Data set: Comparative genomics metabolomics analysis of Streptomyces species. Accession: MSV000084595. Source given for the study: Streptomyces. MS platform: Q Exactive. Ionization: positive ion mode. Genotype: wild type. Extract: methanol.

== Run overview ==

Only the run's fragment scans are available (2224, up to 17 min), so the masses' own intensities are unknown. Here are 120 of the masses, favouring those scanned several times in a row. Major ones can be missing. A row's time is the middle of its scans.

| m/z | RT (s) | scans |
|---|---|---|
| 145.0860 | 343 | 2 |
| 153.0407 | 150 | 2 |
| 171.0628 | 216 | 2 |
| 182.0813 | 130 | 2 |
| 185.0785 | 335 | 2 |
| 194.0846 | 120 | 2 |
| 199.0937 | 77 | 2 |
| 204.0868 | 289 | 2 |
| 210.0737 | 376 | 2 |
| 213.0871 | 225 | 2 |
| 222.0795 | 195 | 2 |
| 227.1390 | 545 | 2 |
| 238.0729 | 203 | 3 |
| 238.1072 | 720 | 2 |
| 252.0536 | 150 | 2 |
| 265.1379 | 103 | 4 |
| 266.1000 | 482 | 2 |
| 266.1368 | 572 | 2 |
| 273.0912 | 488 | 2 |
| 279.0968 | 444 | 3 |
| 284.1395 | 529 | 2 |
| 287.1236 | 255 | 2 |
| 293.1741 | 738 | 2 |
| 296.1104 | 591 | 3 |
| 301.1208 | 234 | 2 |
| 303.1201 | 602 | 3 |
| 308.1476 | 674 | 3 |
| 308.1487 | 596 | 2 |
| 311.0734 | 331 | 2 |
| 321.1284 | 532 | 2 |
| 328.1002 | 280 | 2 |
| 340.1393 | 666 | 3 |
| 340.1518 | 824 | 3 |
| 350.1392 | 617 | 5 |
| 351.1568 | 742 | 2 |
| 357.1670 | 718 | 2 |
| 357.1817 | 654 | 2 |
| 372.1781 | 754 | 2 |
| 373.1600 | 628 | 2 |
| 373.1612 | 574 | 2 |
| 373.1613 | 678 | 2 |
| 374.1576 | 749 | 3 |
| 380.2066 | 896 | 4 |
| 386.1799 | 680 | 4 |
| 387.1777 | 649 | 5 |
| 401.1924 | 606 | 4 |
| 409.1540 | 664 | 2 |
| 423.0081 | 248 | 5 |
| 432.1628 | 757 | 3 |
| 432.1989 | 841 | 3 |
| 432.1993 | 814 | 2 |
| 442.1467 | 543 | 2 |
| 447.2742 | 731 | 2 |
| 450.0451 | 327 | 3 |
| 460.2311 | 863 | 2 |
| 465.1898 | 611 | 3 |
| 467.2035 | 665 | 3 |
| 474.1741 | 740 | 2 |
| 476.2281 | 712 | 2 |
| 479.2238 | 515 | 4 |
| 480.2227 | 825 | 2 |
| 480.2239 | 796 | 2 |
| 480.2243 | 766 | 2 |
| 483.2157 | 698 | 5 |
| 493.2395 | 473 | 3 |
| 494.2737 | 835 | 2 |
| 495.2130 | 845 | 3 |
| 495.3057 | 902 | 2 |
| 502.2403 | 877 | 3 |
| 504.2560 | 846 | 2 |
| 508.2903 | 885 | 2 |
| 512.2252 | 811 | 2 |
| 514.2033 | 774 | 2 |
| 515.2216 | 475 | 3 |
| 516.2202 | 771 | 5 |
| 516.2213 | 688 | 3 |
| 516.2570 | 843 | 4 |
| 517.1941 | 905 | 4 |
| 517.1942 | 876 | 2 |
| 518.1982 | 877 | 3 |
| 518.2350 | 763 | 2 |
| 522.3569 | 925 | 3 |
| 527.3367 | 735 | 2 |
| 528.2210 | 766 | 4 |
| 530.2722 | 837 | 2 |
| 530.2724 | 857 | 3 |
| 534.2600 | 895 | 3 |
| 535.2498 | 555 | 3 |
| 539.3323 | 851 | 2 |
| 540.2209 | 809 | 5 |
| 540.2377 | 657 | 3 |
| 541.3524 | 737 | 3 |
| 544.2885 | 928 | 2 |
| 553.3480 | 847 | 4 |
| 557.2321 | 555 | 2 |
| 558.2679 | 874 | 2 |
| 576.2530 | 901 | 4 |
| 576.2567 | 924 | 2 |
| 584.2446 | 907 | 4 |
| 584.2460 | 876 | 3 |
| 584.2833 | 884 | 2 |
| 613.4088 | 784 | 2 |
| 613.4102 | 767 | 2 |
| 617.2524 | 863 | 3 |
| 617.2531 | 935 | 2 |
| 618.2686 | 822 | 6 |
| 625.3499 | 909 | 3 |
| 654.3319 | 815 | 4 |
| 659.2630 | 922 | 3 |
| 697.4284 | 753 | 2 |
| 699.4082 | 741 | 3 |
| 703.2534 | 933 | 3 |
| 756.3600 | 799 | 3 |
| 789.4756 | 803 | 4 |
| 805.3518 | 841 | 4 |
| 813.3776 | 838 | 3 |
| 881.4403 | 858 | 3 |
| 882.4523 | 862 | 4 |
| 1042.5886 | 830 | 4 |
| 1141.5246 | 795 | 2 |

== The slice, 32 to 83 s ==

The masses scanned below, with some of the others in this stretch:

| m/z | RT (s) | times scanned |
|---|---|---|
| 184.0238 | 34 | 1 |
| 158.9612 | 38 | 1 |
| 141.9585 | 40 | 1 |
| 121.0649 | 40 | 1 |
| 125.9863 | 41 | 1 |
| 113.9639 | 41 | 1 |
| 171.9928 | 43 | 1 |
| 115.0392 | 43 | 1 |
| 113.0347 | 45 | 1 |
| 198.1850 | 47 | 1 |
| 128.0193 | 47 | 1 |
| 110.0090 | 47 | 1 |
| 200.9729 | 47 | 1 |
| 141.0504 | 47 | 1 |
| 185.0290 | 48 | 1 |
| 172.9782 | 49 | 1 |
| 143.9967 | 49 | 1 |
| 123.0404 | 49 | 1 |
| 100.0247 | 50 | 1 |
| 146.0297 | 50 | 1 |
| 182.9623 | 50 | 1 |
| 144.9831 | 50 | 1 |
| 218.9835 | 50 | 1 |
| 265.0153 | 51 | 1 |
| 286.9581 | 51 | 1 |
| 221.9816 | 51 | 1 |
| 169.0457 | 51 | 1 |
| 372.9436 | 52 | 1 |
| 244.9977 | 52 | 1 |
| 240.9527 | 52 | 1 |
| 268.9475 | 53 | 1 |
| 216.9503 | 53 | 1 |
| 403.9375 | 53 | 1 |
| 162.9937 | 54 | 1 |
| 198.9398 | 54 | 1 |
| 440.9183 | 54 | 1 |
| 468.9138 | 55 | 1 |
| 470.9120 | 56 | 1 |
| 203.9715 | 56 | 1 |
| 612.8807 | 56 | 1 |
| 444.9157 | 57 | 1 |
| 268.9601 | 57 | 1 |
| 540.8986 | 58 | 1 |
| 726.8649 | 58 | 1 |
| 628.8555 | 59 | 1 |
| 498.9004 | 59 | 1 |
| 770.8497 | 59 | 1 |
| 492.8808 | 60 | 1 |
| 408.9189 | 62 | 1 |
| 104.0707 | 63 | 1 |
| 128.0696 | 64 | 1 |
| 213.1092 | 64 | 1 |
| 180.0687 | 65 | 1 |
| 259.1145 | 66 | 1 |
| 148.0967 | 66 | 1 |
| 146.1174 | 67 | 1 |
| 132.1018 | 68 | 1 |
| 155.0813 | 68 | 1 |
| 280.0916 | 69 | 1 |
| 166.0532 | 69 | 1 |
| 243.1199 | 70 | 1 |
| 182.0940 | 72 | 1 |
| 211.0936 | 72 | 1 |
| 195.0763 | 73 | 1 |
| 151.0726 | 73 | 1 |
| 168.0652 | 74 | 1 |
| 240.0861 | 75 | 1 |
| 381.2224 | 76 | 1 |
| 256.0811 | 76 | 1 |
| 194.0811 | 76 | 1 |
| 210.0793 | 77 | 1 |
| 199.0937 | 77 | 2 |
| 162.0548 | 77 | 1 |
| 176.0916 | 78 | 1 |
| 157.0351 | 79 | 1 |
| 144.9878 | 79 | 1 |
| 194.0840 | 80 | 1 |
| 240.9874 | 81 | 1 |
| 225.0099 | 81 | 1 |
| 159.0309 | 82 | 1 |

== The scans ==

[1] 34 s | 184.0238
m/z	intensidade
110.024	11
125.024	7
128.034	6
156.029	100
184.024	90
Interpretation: Likely formula C7H5NO5 ([M+H]+, ion C7H6NO5+). Confidence 0.73.
Candidates for C7H5NO5 [M+H]+, with the chance of each: 12% Chelidamic acid, O=C(O)c1cc(=O)cc(C(=O)O)[nH]1; 4% 6-formyloxy-4-oxo-1H-pyridine-2-carboxylic acid, O=COc1cc(=O)cc(C(=O)O)[nH]1; 4% Enaminomycin A, NC1=C(C(=O)O)C(=O)C2OC2C1=O; 80% not listed
Fragment ions: 184.024 precursor; 156.029 C6H6NO4+ loss of CO; 128.034 C5H6NO3+ loss of C2O2; 125.024 C6H5O3+ loss of CHNO2; 110.024 C5H4NO2+ loss of C2H2O3

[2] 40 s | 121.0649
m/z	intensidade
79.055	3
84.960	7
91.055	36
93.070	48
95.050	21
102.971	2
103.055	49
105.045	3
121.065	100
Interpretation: The ion is C8H9O+. Confidence 1.00.
Fragment ions: 121.065 precursor; 103.055 C8H7+ loss of H2O; 95.050 C6H7O+ loss of C2H2; 93.070 C7H9+ loss of CO; 91.055 C7H7+ loss of CH2O; 79.055 C6H7+ loss of C2H2O

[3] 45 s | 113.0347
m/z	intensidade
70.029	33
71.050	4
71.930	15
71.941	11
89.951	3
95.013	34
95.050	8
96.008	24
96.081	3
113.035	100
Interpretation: The ion is C4H5N2O2+.

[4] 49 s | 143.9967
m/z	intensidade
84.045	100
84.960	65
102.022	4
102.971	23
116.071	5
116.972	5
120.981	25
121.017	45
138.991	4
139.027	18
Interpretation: Probably not a sample metabolite as such: calcium adduct ion, CaC4H5N2Na+. This scan alone may not settle the call. Confidence 0.78.

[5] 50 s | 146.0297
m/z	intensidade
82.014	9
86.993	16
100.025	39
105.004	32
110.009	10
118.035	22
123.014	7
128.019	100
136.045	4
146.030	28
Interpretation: Probably not a sample metabolite as such: magnesium adduct ion, MgC3H8NO4+. Confidence 0.95.

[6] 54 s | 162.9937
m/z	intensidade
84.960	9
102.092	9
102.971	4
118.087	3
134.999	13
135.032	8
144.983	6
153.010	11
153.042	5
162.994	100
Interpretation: Probably not a sample metabolite as such: calcium adduct ion, CaC6H5NO2+. Confidence 0.63.

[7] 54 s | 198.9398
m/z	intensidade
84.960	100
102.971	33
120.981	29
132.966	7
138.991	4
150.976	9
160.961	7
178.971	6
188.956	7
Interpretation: Reads as inorganic or metal-containing ion. Confidence 0.80.

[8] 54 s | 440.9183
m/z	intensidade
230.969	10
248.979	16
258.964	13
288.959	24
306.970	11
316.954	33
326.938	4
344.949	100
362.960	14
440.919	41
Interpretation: Reads as inorganic or metal-containing ion. Confidence 0.80.

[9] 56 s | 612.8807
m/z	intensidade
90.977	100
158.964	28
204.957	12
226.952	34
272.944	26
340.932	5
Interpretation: Reads as inorganic or metal-containing ion. Confidence 0.80.

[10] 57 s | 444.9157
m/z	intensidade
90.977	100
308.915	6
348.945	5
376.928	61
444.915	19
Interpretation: Reads as inorganic or metal-containing ion. Confidence 0.65.

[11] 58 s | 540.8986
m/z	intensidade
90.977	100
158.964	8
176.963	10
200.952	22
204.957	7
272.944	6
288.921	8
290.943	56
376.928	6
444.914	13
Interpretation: Reads as inorganic or metal-containing ion. Confidence 0.80.

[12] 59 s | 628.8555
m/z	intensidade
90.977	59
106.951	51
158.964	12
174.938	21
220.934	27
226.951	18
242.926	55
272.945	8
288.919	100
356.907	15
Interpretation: Reads as inorganic or metal-containing ion. Confidence 0.80.

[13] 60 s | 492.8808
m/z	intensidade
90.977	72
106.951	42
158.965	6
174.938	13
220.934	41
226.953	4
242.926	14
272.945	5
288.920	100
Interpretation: Reads as inorganic or metal-containing ion. Confidence 0.80.

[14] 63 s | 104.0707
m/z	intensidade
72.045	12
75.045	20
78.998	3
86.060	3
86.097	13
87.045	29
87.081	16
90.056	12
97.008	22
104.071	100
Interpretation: Likely formula C4H9NO2 ([M+H]+, ion C4H10NO2+). Confidence 0.97. Class: Carboxylic acids and derivatives.
Candidates for C4H9NO2 [M+H]+, with the chance of each: 10% Beta-alanine methyl ester, COC(=O)CCN; 90% not listed
Fragment ions: 104.071 precursor; 90.056 C3H8NO2+ loss of CH2; 87.045 C4H7O2+ loss of NH3; 86.060 C4H8NO+ loss of H2O; 75.045 C3H7O2+ loss of CH3N; 72.045 C3H6NO+ loss of CH4O

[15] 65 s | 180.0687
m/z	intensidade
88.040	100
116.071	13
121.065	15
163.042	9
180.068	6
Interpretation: Likely formula C6H13NO3S ([M+H]+, ion C6H14NO3S+). Confidence 0.97. Class: Carboxylic acids and derivatives.
Fragment ions: 180.068 precursor; 163.042 C6H11O3S+ loss of NH3; 116.071 C5H10NO2+ loss of CH4OS; 88.040 C3H6NO2+ loss of C3H8OS

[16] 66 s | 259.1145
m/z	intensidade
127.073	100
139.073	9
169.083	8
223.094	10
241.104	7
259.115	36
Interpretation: Losses from the precursor: 2 H2O to 223.094, C5H8O4 to 127.073. No formula scored well. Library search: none.

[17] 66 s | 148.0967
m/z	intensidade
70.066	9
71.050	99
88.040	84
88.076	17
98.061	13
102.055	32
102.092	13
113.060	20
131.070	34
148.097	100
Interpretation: The ion is C6H14NO3+. Confidence 1.00.
Fragment ions: 148.097 precursor; 131.070 C6H11O3+ loss of NH3; 113.060 C6H9O2+ loss of H2O + NH3; 102.092 C5H12NO+ loss of CH2O2; 102.055 C4H8NO2+ loss of C2H6O; 98.061 C5H8NO+; 88.076 C4H10NO+ loss of C2H4O2; 88.040 C3H6NO2+ loss of C3H8O; 71.050 C4H7O+ loss of C2H7NO2; 70.066 C4H8N+ loss of C2H6O3

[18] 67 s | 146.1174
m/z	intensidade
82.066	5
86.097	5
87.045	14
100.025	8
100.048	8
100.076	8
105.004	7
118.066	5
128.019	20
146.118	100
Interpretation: Tentative composition C7H16NO2+.

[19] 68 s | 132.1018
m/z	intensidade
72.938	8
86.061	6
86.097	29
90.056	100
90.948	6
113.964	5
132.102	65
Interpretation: Likely formula C6H13NO2 ([M+H]+, ion C6H14NO2+). Confidence 0.95. Class: Carboxylic acids and derivatives.
Candidates for C6H13NO2 [M+H]+, with the chance of each: 5% 2-(propan-2-ylamino)propanoic acid, CC(C)NC(C)C(=O)O; 5% Leucine, CC(C)CC(N)C(=O)O; 90% not listed
Fragment ions: 132.102 precursor; 90.056 C3H8NO2+ loss of C3H6; 86.097 C5H12N+ loss of CH2O2; 86.061 C4H8NO+ loss of C2H6O

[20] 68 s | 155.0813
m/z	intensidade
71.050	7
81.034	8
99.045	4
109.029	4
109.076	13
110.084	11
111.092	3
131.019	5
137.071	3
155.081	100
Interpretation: The ion is C7H11N2O2+. Confidence 0.95.
Fragment ions: 155.081 precursor; 137.071 C7H9N2O+ loss of H2O; 111.092 C6H11N2+ loss of CO2; 109.076 C6H9N2+ loss of CH2O2; 109.029 C6H5O2+ loss of CH6N2; 99.045 C5H7O2+ loss of C2H4N2; 81.034 C5H5O+ loss of C2H6N2O; 71.050 C4H7O+ loss of C3H4N2O

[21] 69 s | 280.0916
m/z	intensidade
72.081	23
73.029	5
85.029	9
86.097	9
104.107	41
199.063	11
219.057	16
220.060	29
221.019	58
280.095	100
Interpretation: Losses from the precursor: C3H9N to 221.019. Small ions: 86.097 C5H12N+, 85.029 C4H5O2+, 73.029 C3H5O2+, 72.081 C4H10N+. No formula scored well. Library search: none.

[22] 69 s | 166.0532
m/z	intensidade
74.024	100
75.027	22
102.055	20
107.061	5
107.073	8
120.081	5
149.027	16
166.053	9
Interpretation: Putatively Methionine sulfoxide (C5H11NO3S, [M+H]+): CS(=O)CCC(N)C(=O)O. Class: Organic acids and derivatives > Carboxylic acids and derivatives.
Fragment ions: 166.053 precursor; 149.027 C5H9O3S+ loss of NH3; 102.055 C4H8NO2+ loss of CH4OS; 74.024 C2H4NO2+ loss of C3H8OS

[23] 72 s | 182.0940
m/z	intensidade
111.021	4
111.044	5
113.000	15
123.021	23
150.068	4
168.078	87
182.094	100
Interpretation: Losses from the precursor: C3H9N to 123.021. Ranked ion formulas (unconfirmed): C6H17NO3P+ 0.65. If C6H17NO3P+: assigned product ions: 168.078 C5H15NO3P+, 123.021 C3H8O3P+, 111.021 C2H8O3P+. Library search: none.

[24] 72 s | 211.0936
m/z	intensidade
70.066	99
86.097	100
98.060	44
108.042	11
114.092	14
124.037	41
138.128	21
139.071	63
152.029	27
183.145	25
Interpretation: No formula scored well. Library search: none.

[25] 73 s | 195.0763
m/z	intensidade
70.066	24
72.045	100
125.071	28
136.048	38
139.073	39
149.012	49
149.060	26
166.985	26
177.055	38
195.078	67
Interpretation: The ion is C9H11N2O3+.

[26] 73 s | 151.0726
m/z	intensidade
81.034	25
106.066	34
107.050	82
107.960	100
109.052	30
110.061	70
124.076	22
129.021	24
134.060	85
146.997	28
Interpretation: Small ions: 107.050 C7H7O+, 106.066 C7H8N+. No formula scored well. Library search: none.

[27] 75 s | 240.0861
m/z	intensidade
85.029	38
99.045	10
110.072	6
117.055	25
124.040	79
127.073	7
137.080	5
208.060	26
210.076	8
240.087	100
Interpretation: Tentative composition C11H14NO5+. This scan alone may not settle the call. Confidence 0.58.
Fragment ions: 240.087 precursor; 210.076 C10H12NO4+ loss of CH2O; 208.060 C10H10NO4+ loss of CH4O; 124.040 C6H6NO2+ loss of C5H8O3; 117.055 C5H9O3+ loss of C6H5NO2; 99.045 C5H7O2+ loss of C6H7NO3; 85.029 C4H5O2+ loss of C7H9NO3

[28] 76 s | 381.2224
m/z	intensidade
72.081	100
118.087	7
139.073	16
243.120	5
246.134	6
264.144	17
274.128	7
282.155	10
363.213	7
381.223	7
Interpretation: Small ions: 118.087 C5H12NO2+, 72.081 C4H10N+. Ranked ion formulas (unconfirmed): C16H33N2O8+ 0.25. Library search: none.

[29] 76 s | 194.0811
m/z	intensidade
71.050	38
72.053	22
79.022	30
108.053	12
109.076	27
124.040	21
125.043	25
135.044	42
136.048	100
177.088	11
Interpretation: Likely formula C10H11NO3 ([M+H]+, ion C10H12NO3+). Some main peaks are unassigned, so the spectrum may be mixed.

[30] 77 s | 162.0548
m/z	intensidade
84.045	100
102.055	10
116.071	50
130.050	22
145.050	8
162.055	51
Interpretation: The ion is C9H8NO2+.

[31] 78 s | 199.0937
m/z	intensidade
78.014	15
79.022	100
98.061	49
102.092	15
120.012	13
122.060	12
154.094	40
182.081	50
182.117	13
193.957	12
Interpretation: Small ions: 122.060 C7H8NO+. No formula scored well. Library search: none.

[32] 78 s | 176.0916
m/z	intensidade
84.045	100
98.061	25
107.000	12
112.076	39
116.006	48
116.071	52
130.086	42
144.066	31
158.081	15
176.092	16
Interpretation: Likely formula C7H13NO4 ([M+H]+, ion C7H14NO4+). Confidence 0.91. Class: Carboxylic acids and derivatives.
Candidates for C7H13NO4 [M+H]+, with the chance of each: 56% dimethyl 2-aminopentanedioate, COC(=O)CCC(N)C(=O)OC; 44% not listed
Fragment ions: 176.092 precursor; 158.081 C7H12NO3+ loss of H2O; 144.066 C6H10NO3+ loss of CH4O; 130.086 C6H12NO2+ loss of CH2O2; 116.071 C5H10NO2+ loss of C2H4O2; 112.076 C6H10NO+ loss of CH2O2 + H2O; 98.061 C5H8NO+ loss of C2H6O3; 84.045 C4H6NO+ loss of C3H8O3

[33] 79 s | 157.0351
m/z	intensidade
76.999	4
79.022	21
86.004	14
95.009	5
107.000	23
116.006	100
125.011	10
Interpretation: Tentative composition C4H13O2S2+. This spectrum alone may not be enough to confirm it. Some main peaks are unassigned, so the spectrum may be mixed.

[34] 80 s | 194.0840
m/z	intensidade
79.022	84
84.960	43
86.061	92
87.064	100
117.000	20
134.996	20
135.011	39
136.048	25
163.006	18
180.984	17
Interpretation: Losses from the precursor: C3H9N to 135.011. Small ions: 86.061 C4H8NO+. No formula scored well. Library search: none.

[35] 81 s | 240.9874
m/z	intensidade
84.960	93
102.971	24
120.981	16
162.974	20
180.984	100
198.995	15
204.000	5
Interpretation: Reads as inorganic or metal-containing ion. Confidence 0.80.

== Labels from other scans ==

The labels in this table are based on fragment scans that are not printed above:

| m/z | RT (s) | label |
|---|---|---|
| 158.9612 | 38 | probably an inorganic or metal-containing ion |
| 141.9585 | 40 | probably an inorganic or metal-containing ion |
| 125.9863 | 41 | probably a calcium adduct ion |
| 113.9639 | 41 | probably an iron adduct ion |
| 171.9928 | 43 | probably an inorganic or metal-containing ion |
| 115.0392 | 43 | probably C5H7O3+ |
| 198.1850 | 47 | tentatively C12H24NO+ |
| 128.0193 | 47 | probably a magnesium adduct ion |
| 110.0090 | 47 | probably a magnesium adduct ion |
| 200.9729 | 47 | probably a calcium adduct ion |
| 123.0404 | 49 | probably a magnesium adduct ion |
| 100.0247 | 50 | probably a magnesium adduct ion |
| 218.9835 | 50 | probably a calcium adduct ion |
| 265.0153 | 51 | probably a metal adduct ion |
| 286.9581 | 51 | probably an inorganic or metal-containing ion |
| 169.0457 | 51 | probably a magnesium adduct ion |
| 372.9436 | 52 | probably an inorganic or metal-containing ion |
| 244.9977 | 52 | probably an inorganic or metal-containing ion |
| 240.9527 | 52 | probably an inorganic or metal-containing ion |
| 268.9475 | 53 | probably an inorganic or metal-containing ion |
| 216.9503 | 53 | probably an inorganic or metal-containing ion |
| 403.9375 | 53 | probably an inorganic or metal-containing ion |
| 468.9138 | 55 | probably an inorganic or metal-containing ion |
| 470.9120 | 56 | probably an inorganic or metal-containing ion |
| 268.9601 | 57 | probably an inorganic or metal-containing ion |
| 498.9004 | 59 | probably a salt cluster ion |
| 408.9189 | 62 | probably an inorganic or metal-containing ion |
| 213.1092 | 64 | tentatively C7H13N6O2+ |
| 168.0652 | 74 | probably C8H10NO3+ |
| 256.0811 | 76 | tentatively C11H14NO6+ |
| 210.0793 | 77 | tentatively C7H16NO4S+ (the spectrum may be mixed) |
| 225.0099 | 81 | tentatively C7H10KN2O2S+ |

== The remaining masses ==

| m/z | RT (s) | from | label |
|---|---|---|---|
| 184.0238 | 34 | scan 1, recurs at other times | probably C7H5NO5 [M+H]+ (perhaps background, or a peak's tail) |
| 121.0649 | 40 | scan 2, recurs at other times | C8H9O+ (perhaps background, or a peak's tail) |
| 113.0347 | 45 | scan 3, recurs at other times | probably C4H5N2O2+ (perhaps background, or a peak's tail) |
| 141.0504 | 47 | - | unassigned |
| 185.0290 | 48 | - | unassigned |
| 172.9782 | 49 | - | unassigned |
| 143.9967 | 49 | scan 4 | probably a calcium adduct ion |
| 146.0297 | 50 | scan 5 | probably a magnesium adduct ion |
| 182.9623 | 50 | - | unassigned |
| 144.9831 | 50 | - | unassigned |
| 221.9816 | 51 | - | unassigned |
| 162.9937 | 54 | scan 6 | probably a calcium adduct ion |
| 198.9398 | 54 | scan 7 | probably an inorganic or metal-containing ion |
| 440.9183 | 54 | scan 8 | probably an inorganic or metal-containing ion |
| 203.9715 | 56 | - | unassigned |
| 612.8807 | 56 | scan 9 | probably an inorganic or metal-containing ion |
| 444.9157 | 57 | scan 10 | probably an inorganic or metal-containing ion |
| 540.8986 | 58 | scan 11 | probably an inorganic or metal-containing ion |
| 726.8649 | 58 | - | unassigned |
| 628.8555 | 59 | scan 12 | probably an inorganic or metal-containing ion |
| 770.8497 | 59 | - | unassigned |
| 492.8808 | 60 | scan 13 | probably an inorganic or metal-containing ion |
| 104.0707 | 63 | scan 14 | probably C4H9NO2 [M+H]+ |
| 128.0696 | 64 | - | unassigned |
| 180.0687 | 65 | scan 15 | probably C6H13NO3S [M+H]+ |
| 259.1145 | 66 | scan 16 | unassigned |
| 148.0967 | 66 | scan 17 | C6H14NO3+ |
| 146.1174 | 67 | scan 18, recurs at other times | tentatively C7H16NO2+ (perhaps background, or a peak's tail) |
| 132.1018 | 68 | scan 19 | probably C6H13NO2 [M+H]+ |
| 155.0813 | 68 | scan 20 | C7H11N2O2+ |
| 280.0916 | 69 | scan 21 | unassigned |
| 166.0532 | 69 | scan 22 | putatively Methionine sulfoxide, C5H11NO3S [M+H]+ |
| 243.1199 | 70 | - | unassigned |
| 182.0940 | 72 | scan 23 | unassigned |
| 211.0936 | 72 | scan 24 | unassigned |
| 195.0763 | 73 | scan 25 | probably C9H11N2O3+ |
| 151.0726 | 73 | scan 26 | unassigned |
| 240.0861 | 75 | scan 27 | tentatively C11H14NO5+ |
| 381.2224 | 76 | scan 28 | unassigned |
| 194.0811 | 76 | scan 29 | probably C10H11NO3 [M+H]+ (the spectrum may be mixed) |
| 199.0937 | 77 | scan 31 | unassigned |
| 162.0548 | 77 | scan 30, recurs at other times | probably C9H8NO2+ (perhaps background, or a peak's tail) |
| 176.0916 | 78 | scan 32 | probably C7H13NO4 [M+H]+ |
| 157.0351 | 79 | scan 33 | tentatively C4H13O2S2+ (the spectrum may be mixed) |
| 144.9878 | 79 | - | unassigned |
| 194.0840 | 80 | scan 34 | unassigned |
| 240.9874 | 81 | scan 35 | probably an inorganic or metal-containing ion |
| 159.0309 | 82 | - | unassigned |